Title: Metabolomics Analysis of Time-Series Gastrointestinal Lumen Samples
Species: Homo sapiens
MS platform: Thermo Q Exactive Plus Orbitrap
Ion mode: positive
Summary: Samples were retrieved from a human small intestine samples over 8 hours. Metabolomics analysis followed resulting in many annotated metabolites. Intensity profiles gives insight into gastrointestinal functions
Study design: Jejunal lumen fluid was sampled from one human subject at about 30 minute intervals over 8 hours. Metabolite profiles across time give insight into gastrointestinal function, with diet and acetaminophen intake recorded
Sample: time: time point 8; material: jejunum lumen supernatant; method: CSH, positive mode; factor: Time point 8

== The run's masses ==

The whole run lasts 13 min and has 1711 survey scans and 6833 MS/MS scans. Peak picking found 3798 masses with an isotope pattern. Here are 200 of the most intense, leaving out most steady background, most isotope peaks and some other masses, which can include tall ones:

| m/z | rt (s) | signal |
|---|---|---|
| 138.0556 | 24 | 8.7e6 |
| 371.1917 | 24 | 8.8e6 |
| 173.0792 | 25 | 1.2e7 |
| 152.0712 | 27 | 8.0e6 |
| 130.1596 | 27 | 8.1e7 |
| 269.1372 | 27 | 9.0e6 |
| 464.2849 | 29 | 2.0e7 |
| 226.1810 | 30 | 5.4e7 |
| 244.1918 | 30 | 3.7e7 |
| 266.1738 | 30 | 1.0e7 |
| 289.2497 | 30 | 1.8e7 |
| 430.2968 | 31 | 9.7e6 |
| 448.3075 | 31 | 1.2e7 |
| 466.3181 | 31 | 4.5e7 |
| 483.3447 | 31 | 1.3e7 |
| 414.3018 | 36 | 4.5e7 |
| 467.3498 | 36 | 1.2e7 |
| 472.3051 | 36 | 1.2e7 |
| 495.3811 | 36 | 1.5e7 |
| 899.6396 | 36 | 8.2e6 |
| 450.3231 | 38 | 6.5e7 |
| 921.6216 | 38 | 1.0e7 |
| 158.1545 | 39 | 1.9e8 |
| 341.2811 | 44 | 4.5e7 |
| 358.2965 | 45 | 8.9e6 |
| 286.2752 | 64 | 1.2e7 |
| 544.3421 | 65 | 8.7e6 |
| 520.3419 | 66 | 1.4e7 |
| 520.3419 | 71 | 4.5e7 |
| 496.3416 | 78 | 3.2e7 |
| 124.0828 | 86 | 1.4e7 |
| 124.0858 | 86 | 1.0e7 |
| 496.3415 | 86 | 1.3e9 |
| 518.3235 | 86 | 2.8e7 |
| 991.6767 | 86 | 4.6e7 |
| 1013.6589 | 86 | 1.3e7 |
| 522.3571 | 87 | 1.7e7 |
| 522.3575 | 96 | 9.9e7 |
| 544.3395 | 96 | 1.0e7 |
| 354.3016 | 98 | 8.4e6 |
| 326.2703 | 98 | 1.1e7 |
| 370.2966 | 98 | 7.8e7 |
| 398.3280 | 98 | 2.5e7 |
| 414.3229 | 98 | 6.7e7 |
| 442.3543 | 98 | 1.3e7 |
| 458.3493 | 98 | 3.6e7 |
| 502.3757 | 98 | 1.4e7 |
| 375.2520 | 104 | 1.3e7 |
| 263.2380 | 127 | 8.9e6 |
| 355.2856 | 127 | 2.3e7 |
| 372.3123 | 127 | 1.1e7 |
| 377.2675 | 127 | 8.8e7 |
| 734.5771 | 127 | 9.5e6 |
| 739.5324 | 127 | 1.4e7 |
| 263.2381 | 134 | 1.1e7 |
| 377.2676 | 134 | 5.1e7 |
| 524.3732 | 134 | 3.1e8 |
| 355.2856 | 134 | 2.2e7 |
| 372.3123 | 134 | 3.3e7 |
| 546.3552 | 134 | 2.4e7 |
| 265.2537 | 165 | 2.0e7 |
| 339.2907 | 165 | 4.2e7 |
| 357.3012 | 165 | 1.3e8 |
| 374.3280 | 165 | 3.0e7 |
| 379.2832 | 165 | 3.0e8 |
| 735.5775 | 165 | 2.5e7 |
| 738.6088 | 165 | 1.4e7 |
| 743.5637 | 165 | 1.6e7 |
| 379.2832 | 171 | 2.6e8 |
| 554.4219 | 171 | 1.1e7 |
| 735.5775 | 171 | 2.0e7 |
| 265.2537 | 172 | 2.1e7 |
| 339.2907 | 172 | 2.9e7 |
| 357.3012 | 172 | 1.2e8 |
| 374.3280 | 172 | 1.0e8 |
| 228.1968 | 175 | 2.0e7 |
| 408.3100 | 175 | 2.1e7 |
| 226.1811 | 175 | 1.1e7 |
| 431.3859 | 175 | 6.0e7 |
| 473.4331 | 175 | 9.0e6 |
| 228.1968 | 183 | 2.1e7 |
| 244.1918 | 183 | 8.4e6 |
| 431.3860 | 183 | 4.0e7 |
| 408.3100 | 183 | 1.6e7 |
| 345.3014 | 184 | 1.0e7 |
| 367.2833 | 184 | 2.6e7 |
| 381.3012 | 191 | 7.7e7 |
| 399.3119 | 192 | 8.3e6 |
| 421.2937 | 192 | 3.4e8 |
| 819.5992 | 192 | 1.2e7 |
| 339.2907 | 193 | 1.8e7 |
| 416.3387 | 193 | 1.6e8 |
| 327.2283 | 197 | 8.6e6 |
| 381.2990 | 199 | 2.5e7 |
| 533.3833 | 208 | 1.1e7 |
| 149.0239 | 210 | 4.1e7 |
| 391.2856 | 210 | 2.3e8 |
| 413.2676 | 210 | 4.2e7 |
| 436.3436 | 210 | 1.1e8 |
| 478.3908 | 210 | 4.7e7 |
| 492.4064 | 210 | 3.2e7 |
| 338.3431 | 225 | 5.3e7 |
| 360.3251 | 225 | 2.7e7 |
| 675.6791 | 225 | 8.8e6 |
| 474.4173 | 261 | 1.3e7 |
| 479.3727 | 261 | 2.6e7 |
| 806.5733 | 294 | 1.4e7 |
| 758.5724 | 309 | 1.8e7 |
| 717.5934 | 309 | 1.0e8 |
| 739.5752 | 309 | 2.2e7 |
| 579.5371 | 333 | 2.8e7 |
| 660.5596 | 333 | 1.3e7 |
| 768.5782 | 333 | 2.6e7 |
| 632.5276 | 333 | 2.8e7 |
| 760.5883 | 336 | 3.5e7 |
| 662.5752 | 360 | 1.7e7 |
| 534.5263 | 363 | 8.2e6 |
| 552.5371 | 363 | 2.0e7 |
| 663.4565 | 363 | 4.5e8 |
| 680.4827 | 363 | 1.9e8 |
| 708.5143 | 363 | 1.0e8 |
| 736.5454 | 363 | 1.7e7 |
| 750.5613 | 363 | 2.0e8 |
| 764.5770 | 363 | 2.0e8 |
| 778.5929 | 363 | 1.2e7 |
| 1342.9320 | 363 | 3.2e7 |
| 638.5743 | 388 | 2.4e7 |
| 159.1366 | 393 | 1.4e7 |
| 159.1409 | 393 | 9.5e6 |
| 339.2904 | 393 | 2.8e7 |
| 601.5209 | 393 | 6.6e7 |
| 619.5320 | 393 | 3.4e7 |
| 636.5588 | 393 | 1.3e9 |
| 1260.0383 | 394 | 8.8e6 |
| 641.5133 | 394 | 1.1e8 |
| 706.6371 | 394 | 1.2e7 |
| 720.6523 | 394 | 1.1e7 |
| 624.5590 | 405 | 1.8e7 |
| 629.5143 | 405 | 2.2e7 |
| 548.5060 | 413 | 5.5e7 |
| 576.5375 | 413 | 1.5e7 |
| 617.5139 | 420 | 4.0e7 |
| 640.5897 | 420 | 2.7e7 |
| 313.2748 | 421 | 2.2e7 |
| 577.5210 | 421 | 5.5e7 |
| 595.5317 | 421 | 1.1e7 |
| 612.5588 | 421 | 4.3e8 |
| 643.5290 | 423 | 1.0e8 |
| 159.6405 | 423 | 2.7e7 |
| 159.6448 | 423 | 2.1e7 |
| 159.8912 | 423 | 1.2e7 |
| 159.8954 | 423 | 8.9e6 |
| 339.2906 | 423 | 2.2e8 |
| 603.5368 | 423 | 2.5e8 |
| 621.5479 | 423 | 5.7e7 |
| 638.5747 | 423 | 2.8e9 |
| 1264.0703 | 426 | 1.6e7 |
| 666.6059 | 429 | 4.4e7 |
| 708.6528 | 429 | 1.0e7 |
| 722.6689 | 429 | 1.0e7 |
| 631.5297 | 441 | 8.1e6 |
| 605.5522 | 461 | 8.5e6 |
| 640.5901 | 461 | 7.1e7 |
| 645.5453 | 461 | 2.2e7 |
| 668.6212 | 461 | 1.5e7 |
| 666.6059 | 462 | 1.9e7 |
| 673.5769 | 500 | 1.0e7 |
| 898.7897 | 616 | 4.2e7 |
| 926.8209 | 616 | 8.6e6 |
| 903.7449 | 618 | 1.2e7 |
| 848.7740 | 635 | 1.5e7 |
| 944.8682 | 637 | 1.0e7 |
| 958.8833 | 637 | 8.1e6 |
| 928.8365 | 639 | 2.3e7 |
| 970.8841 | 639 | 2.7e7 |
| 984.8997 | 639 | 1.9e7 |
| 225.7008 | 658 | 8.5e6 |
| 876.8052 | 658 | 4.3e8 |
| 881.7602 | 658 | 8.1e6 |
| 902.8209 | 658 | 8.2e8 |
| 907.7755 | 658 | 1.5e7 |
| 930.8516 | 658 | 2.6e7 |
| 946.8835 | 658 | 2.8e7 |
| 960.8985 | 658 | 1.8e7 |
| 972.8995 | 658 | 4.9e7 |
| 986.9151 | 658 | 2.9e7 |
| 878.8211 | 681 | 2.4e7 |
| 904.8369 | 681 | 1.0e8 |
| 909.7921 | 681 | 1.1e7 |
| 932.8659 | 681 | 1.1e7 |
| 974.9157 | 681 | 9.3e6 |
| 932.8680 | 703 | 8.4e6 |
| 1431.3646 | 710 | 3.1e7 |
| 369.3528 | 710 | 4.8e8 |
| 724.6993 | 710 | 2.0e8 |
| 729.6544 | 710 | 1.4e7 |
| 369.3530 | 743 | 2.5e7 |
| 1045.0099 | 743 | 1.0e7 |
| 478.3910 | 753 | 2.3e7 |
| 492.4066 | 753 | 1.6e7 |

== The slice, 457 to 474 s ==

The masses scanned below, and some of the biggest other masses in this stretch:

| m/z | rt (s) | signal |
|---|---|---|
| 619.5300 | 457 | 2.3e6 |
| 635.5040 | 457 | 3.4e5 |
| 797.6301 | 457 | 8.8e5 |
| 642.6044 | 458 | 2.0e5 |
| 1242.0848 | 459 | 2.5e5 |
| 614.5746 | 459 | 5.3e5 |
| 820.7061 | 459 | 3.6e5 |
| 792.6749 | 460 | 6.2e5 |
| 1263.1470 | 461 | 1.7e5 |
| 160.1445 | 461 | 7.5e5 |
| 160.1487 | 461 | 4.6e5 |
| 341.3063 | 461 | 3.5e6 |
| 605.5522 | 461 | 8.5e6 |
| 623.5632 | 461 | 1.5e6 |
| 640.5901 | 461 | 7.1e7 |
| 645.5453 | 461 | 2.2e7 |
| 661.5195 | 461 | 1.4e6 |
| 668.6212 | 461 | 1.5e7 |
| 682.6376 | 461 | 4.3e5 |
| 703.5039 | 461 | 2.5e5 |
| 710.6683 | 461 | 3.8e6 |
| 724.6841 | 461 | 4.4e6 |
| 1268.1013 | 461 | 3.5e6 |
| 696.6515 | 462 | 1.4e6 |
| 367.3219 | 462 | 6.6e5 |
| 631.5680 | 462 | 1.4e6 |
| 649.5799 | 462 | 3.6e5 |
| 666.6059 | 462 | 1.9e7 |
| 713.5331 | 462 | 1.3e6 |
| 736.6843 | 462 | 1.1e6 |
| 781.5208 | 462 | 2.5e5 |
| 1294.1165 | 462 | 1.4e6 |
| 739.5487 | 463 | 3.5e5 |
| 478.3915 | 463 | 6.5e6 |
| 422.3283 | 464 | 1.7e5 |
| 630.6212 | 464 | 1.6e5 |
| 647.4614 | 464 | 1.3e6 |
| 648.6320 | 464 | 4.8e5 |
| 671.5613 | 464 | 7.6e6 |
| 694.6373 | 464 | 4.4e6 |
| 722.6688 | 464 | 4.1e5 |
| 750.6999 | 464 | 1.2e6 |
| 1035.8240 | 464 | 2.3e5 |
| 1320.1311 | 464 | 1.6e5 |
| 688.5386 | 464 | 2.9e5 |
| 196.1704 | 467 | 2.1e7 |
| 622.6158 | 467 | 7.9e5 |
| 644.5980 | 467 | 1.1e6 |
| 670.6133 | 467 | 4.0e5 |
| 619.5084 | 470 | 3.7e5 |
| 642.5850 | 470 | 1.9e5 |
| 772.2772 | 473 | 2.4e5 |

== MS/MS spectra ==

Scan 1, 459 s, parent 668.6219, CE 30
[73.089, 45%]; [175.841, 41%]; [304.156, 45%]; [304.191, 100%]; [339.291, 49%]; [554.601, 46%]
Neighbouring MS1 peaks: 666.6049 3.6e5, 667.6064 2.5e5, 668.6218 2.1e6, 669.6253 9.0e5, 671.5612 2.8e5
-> Ion formula probably C41H82NO5+.

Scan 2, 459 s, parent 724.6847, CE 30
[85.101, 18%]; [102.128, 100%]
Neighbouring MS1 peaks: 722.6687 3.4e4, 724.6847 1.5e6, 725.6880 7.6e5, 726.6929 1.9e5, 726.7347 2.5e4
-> Ion formula probably C45H90NO5+.
Fragment ions:
85.101: C6H13+

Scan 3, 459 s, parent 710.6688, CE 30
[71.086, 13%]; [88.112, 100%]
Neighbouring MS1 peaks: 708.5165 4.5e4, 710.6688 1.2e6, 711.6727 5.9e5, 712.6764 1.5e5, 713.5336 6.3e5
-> Ion formula probably C44H88NO5+.
Fragment ions:
71.086: C5H11+

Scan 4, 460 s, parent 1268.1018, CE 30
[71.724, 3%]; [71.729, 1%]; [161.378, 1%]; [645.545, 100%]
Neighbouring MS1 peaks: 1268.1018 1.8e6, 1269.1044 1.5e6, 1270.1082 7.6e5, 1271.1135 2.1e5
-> The ion is C78H148NaO10+. Another ion of the same compound would help confirm this. Much of the strong signal is not assigned to this ion.

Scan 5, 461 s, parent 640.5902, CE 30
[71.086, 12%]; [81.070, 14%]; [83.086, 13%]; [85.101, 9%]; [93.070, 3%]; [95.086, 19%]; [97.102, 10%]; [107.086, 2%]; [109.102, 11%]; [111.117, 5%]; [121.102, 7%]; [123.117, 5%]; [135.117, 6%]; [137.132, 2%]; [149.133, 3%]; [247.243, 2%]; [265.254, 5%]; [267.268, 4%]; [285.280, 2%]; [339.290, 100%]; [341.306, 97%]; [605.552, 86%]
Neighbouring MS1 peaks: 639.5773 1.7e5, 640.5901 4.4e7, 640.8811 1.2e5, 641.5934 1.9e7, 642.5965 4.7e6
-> [M+NH4]+ of DG 18:0_18:1, C39H74O5 (rule-based lipid annotation).
Fragment ions:
605.552: C39H73O4+
341.306: C21H41O3+
339.290: C21H39O3+
265.254: C18H33O+
135.117: C10H15+
123.117: C9H15+
121.102: C9H13+
111.117: C8H15+
109.102: C8H13+
97.102: C7H13+
95.086: C7H11+
85.101: C6H13+
83.086: C6H11+
81.070: C6H9+
71.086: C5H11+

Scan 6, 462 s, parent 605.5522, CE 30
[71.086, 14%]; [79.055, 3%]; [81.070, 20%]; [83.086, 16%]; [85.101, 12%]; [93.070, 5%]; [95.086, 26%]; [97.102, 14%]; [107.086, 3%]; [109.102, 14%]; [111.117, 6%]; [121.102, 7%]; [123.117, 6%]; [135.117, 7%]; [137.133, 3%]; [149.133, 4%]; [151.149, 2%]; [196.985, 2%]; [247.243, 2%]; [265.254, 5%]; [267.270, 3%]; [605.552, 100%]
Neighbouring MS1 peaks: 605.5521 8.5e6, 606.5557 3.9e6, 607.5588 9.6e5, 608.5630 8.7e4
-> Elutes with scan 5, and together they fit one molecule, C39H74O5, as [M+NH4]+ there and [M+H-H2O]+ here. So this ion is probably C39H73O4+.
Fragment ions:
605.552: C39H73O4+ (precursor)
267.270: C18H35O+
265.254: C18H33O+
247.243: C18H31+
151.149: C11H19+
149.133: C11H17+
137.133: C10H17+
135.117: C10H15+
123.117: C9H15+
121.102: C9H13+
111.117: C8H15+
109.102: C8H13+
107.086: C8H11+
97.102: C7H13+
95.086: C7H11+
93.070: C7H9+
85.101: C6H13+
83.086: C6H11+
81.070: C6H9+
79.055: C6H7+
71.086: C5H11+

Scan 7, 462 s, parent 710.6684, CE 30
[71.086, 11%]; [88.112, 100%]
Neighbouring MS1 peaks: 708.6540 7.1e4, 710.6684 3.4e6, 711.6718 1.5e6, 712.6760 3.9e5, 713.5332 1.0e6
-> Ion formula probably C44H88NO5+.
Fragment ions:
71.086: C5H11+

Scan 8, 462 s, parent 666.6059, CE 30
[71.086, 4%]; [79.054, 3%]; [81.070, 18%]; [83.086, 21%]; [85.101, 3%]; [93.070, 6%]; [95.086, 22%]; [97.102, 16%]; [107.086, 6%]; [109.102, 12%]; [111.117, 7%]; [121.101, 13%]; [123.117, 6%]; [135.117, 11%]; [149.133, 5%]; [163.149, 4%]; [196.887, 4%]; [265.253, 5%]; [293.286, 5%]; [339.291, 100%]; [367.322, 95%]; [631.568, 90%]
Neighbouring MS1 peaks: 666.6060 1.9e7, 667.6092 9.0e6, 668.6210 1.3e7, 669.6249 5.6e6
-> The fragments point to diacylglycerol: DG 18:1_20:1, C41H76O5, [M+NH4]+.
Fragment ions:
631.568: C41H75O4+
367.322: C23H43O3+
339.291: C21H39O3+
293.286: C20H37O+
265.253: C18H33O+
149.133: C11H17+
135.117: C10H15+
123.117: C9H15+
121.101: C9H13+
111.117: C8H15+
109.102: C8H13+
107.086: C8H11+
97.102: C7H13+
95.086: C7H11+
93.070: C7H9+
83.086: C6H11+
81.070: C6H9+

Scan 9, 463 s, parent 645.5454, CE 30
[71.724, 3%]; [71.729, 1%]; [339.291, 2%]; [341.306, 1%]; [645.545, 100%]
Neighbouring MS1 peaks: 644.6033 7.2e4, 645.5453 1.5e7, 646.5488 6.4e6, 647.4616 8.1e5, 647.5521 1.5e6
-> Appears at about the same time as scan 5, and the two masses fit one molecule, C39H74O5, as [M+NH4]+ there and [M+Na]+ here. So this ion is probably C39H74NaO5+.

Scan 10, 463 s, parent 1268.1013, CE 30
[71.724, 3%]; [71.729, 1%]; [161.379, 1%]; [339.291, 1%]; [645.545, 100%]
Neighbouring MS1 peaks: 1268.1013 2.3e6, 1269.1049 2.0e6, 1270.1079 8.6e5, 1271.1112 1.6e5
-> Elutes with scan 5, and together they fit one molecule, C39H74O5, as [M+NH4]+ there and [2M+Na]+ here. That would make the ion C78H148NaO10+.

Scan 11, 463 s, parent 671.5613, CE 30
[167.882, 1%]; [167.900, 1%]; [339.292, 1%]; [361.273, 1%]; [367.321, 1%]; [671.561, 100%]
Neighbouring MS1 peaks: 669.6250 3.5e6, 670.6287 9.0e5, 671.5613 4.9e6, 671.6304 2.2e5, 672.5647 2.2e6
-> The ion is C41H76NaO5+. Class: Glycerolipids. Another ion of the same compound would help confirm this.
Fragment ions:
671.561: C41H76NaO5+ (precursor)
367.321: C23H43O3+
361.273: C21H38NaO3+
339.292: C21H39O3+

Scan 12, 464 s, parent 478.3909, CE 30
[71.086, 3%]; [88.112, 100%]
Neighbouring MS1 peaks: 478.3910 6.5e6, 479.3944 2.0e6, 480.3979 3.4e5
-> Ion formula probably C29H52NO4+.
Fragment ions:
88.112: C5H14N+

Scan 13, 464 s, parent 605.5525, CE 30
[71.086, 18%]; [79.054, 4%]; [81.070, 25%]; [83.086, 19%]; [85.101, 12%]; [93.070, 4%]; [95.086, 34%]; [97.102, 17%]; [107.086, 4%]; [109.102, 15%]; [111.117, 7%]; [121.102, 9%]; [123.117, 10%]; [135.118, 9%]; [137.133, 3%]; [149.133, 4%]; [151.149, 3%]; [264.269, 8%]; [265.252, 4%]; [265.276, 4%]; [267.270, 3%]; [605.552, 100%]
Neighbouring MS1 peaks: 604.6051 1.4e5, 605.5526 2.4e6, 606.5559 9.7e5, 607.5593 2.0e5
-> Elutes with scan 5, and together they fit one molecule, C39H74O5, as [M+NH4]+ there and [M+H-H2O]+ here. That would make the ion C39H73O4+.
Fragment ions:
605.552: C39H73O4+ (precursor)
267.270: C18H35O+
151.149: C11H19+
149.133: C11H17+
137.133: C10H17+
135.118: C10H15+
123.117: C9H15+
121.102: C9H13+
111.117: C8H15+
109.102: C8H13+
107.086: C8H11+
97.102: C7H13+
95.086: C7H11+
93.070: C7H9+
85.101: C6H13+
83.086: C6H11+
81.070: C6H9+
79.054: C6H7+
71.086: C5H11+

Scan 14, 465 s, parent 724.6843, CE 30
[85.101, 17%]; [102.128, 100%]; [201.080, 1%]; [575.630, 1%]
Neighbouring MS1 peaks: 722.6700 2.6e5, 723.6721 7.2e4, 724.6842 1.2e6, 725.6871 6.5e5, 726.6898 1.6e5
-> Ion formula probably C45H90NO5+.
Fragment ions:
85.101: C6H13+

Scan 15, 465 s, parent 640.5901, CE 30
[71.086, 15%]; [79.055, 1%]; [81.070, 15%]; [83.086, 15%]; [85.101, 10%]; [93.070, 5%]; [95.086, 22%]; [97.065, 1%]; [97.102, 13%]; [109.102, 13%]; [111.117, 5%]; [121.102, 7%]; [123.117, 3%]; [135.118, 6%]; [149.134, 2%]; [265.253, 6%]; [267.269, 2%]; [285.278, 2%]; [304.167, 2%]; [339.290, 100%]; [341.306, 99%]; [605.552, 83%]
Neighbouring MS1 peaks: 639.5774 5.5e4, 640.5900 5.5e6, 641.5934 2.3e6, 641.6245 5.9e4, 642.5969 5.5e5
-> DG 18:0_18:1, C39H74O5, [M+NH4]+; diacylglycerol by its class-specific fragments.
Fragment ions:
605.552: C39H73O4+
341.306: C21H41O3+
339.290: C21H39O3+
265.253: C18H33O+
135.118: C10H15+
121.102: C9H13+
111.117: C8H15+
109.102: C8H13+
97.102: C7H13+
95.086: C7H11+
93.070: C7H9+
85.101: C6H13+
83.086: C6H11+
81.070: C6H9+
71.086: C5H11+

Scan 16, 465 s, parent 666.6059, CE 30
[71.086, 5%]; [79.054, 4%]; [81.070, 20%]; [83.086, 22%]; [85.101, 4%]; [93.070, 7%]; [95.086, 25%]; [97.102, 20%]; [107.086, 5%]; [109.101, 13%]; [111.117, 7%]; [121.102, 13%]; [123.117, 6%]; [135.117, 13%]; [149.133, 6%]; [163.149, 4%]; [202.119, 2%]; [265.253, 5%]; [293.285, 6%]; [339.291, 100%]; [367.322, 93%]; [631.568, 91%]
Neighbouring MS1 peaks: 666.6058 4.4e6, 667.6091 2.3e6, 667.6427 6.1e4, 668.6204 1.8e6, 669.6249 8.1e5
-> Lipid: DG 18:1_20:1 (C41H76O5, [M+NH4]+). Double-bond positions are not determined.
Fragment ions:
631.568: C41H75O4+
367.322: C23H43O3+
339.291: C21H39O3+
293.285: C20H37O+
265.253: C18H33O+
163.149: C12H19+
149.133: C11H17+
135.117: C10H15+
123.117: C9H15+
121.102: C9H13+
111.117: C8H15+
109.101: C8H13+
107.086: C8H11+
97.102: C7H13+
95.086: C7H11+
93.070: C7H9+
85.101: C6H13+
83.086: C6H11+
81.070: C6H9+
71.086: C5H11+

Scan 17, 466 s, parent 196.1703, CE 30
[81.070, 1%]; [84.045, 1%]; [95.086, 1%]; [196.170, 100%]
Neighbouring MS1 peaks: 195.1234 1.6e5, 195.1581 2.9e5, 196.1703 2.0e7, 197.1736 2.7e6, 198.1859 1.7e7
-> The ion is C12H22NO+.
Fragment ions:
196.170: C12H22NO+ (precursor)
95.086: C7H11+
84.045: C4H6NO+
81.070: C6H9+

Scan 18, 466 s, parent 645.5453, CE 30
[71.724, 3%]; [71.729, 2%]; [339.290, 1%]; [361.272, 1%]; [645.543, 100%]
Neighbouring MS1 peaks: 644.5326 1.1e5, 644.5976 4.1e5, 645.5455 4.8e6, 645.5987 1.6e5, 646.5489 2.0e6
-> Appears at about the same time as scan 5, and together they fit one molecule, C39H74O5, as [M+NH4]+ there and [M+Na]+ here. That would make the ion C39H74NaO5+.

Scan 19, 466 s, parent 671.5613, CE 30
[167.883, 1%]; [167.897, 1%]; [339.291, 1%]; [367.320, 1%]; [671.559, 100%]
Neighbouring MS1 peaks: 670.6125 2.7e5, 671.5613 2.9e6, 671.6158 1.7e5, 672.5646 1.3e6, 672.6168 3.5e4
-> Ion formula probably C41H76NaO5+.
Fragment ions:
671.559: C41H76NaO5+ (precursor)
367.320: C21H44NaO3+
339.291: C21H39O3+

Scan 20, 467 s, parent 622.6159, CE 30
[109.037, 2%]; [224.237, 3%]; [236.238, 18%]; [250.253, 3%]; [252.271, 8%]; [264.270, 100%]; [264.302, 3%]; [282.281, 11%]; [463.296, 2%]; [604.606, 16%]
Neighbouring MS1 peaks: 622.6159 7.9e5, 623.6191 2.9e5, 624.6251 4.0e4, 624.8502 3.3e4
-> Lipid: Cer 18:1;O2/22:0 (C40H79NO3, [M+H]+).
Fragment ions:
604.606: C40H78NO2+
282.281: C18H36NO+
264.270: C18H34N+
236.238: C16H30N+

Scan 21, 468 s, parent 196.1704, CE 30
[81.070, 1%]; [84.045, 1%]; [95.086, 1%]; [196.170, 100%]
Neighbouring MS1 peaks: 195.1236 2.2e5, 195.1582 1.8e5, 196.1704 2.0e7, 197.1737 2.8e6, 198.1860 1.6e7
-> The ion is C12H22NO+.
Fragment ions:
196.170: C12H22NO+ (precursor)
95.086: C7H11+
84.045: C4H6NO+
81.070: C6H9+

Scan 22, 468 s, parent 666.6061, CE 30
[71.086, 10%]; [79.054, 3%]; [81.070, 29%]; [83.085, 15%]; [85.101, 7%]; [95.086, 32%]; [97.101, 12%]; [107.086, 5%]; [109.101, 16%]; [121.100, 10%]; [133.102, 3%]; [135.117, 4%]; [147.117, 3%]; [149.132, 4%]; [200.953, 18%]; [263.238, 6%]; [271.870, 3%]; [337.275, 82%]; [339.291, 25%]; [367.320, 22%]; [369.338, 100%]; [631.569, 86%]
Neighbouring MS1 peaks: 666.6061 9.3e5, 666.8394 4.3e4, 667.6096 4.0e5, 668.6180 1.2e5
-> [M+NH4]+ of DG 18:2_20:0, C41H76O5 (rule-based lipid annotation).
Fragment ions:
631.569: C41H75O4+
369.338: C23H45O3+
339.291: C21H39O3+
337.275: C21H37O3+
263.238: C18H31O+
135.117: C10H15+
109.101: C8H13+
107.086: C8H11+
97.101: C7H13+
95.086: C7H11+
85.101: C6H13+
83.085: C6H11+
81.070: C6H9+
71.086: C5H11+

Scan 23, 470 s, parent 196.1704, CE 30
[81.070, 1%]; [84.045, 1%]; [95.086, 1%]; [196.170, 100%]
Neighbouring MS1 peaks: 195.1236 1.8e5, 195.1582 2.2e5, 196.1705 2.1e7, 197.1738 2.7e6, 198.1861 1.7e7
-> The ion is C12H22NO+.
Fragment ions:
196.170: C12H22NO+ (precursor)
95.086: C7H11+
84.045: C4H6NO+
81.070: C6H9+

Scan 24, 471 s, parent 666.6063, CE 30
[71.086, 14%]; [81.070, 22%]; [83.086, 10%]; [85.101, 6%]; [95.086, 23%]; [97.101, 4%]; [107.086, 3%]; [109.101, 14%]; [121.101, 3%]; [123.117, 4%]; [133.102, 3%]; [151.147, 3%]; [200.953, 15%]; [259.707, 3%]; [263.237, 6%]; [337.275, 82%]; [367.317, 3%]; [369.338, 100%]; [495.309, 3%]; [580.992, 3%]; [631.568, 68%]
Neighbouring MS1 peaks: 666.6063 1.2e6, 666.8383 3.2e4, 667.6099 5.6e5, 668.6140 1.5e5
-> Fragments are those of a diacylglycerol. Mass fits DG 18:2_20:0, C41H76O5, as [M+NH4]+. Chain lengths come from the fragments; sn-positions and double-bond positions are open.
Fragment ions:
631.568: C41H75O4+
369.338: C23H45O3+
337.275: C21H37O3+
263.237: C18H31O+
123.117: C9H15+
109.101: C8H13+
97.101: C7H13+
95.086: C7H11+
85.101: C6H13+
83.086: C6H11+
81.070: C6H9+
71.086: C5H11+

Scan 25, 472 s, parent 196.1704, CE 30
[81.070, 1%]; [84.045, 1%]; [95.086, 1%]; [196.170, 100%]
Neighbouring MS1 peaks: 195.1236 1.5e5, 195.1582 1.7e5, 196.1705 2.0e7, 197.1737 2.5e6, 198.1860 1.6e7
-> The ion is C12H22NO+.
Fragment ions:
196.170: C12H22NO+ (precursor)
95.086: C7H11+
84.045: C4H6NO+
81.070: C6H9+

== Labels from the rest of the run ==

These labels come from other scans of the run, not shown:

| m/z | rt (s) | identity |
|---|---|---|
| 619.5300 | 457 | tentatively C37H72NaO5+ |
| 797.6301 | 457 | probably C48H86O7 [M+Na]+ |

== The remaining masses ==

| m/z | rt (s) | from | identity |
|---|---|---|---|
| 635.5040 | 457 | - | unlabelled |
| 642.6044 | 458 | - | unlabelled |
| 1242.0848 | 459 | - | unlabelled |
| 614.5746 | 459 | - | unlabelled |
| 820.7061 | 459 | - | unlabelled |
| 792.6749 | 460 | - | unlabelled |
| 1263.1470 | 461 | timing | probably [2M+NH4]+ of the molecule that gives 640.5901 (DG 18:0_18:1) |
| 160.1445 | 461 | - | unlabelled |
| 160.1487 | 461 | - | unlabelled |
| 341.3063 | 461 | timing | probably an in-source fragment of the molecule that gives 640.5901 (DG 18:0_18:1) |
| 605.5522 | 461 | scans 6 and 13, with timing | probably [M+H-H2O]+ of the molecule that gives 640.5901 (DG 18:0_18:1) |
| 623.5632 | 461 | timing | probably [M+H]+ of the molecule that gives 640.5901 (DG 18:0_18:1) |
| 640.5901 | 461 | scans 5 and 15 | DG 18:0_18:1, C39H74O5 [M+NH4]+ |
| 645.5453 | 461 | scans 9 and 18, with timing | probably [M+Na]+ of the molecule that gives 640.5901 (DG 18:0_18:1) |
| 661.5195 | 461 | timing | probably [M+K]+ of the molecule that gives 640.5901 (DG 18:0_18:1) |
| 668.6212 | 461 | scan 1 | tentatively C41H82NO5+ |
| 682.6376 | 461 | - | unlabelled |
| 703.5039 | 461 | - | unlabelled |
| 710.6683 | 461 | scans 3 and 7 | tentatively C44H88NO5+ |
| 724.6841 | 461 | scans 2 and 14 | tentatively C45H90NO5+ |
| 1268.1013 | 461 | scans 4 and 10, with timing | probably [2M+Na]+ of the molecule that gives 640.5901 (DG 18:0_18:1) |
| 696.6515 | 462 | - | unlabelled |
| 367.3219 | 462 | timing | probably an in-source fragment of the molecule that gives 666.6059 (DG 18:1_20:1) |
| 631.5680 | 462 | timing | probably [M+H-H2O]+ of the molecule that gives 666.6059 (DG 18:1_20:1) |
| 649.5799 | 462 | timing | probably [M+H]+ of the molecule that gives 666.6059 (DG 18:1_20:1) |
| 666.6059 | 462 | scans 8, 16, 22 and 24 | DG 18:1_20:1, C41H76O5 [M+NH4]+ |
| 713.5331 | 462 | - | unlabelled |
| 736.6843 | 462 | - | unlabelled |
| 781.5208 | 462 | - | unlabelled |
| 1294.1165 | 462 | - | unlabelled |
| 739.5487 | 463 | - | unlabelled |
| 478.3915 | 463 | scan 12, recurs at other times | tentatively C29H52NO4+ (perhaps background, or a peak's tail) |
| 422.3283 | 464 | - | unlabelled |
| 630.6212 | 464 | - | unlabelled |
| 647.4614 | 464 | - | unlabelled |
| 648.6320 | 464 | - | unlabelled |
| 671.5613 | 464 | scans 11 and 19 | probably C41H76NaO5+ |
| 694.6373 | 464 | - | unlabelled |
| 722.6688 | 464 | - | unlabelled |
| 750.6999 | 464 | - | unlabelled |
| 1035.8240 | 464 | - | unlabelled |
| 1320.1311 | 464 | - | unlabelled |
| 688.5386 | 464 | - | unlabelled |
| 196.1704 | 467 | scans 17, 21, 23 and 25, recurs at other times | C12H22NO+ (perhaps background, or a peak's tail) |
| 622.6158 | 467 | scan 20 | Cer 18:1;O2/22:0, C40H79NO3 [M+H]+ |
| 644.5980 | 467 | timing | probably [M+Na]+ of the molecule that gives 622.6158 (Cer 18:1;O2/22:0) |
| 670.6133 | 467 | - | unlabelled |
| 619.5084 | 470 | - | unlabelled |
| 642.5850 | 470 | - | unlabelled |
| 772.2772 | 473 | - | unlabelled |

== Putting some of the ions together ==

- At 461 s, 8 masses probably come from one molecule, DG 18:0_18:1 (C39H74O5): 640.5901 [M+NH4]+, 623.5632 [M+H]+, 645.5453 [M+Na]+, 661.5195 [M+K]+, 605.5522 [M+H-H2O]+, 1268.1013 [2M+Na]+, 1263.1470 [2M+NH4]+ and 341.3063 fragment.
- At 462 s, 4 masses probably come from one molecule, DG 18:1_20:1 (C41H76O5): 666.6059 [M+NH4]+, 649.5799 [M+H]+, 631.5680 [M+H-H2O]+ and 367.3219 fragment.
- At 467 s, 2 masses probably come from one molecule, Cer 18:1;O2/22:0 (C40H79NO3): 622.6158 [M+H]+ and 644.5980 [M+Na]+.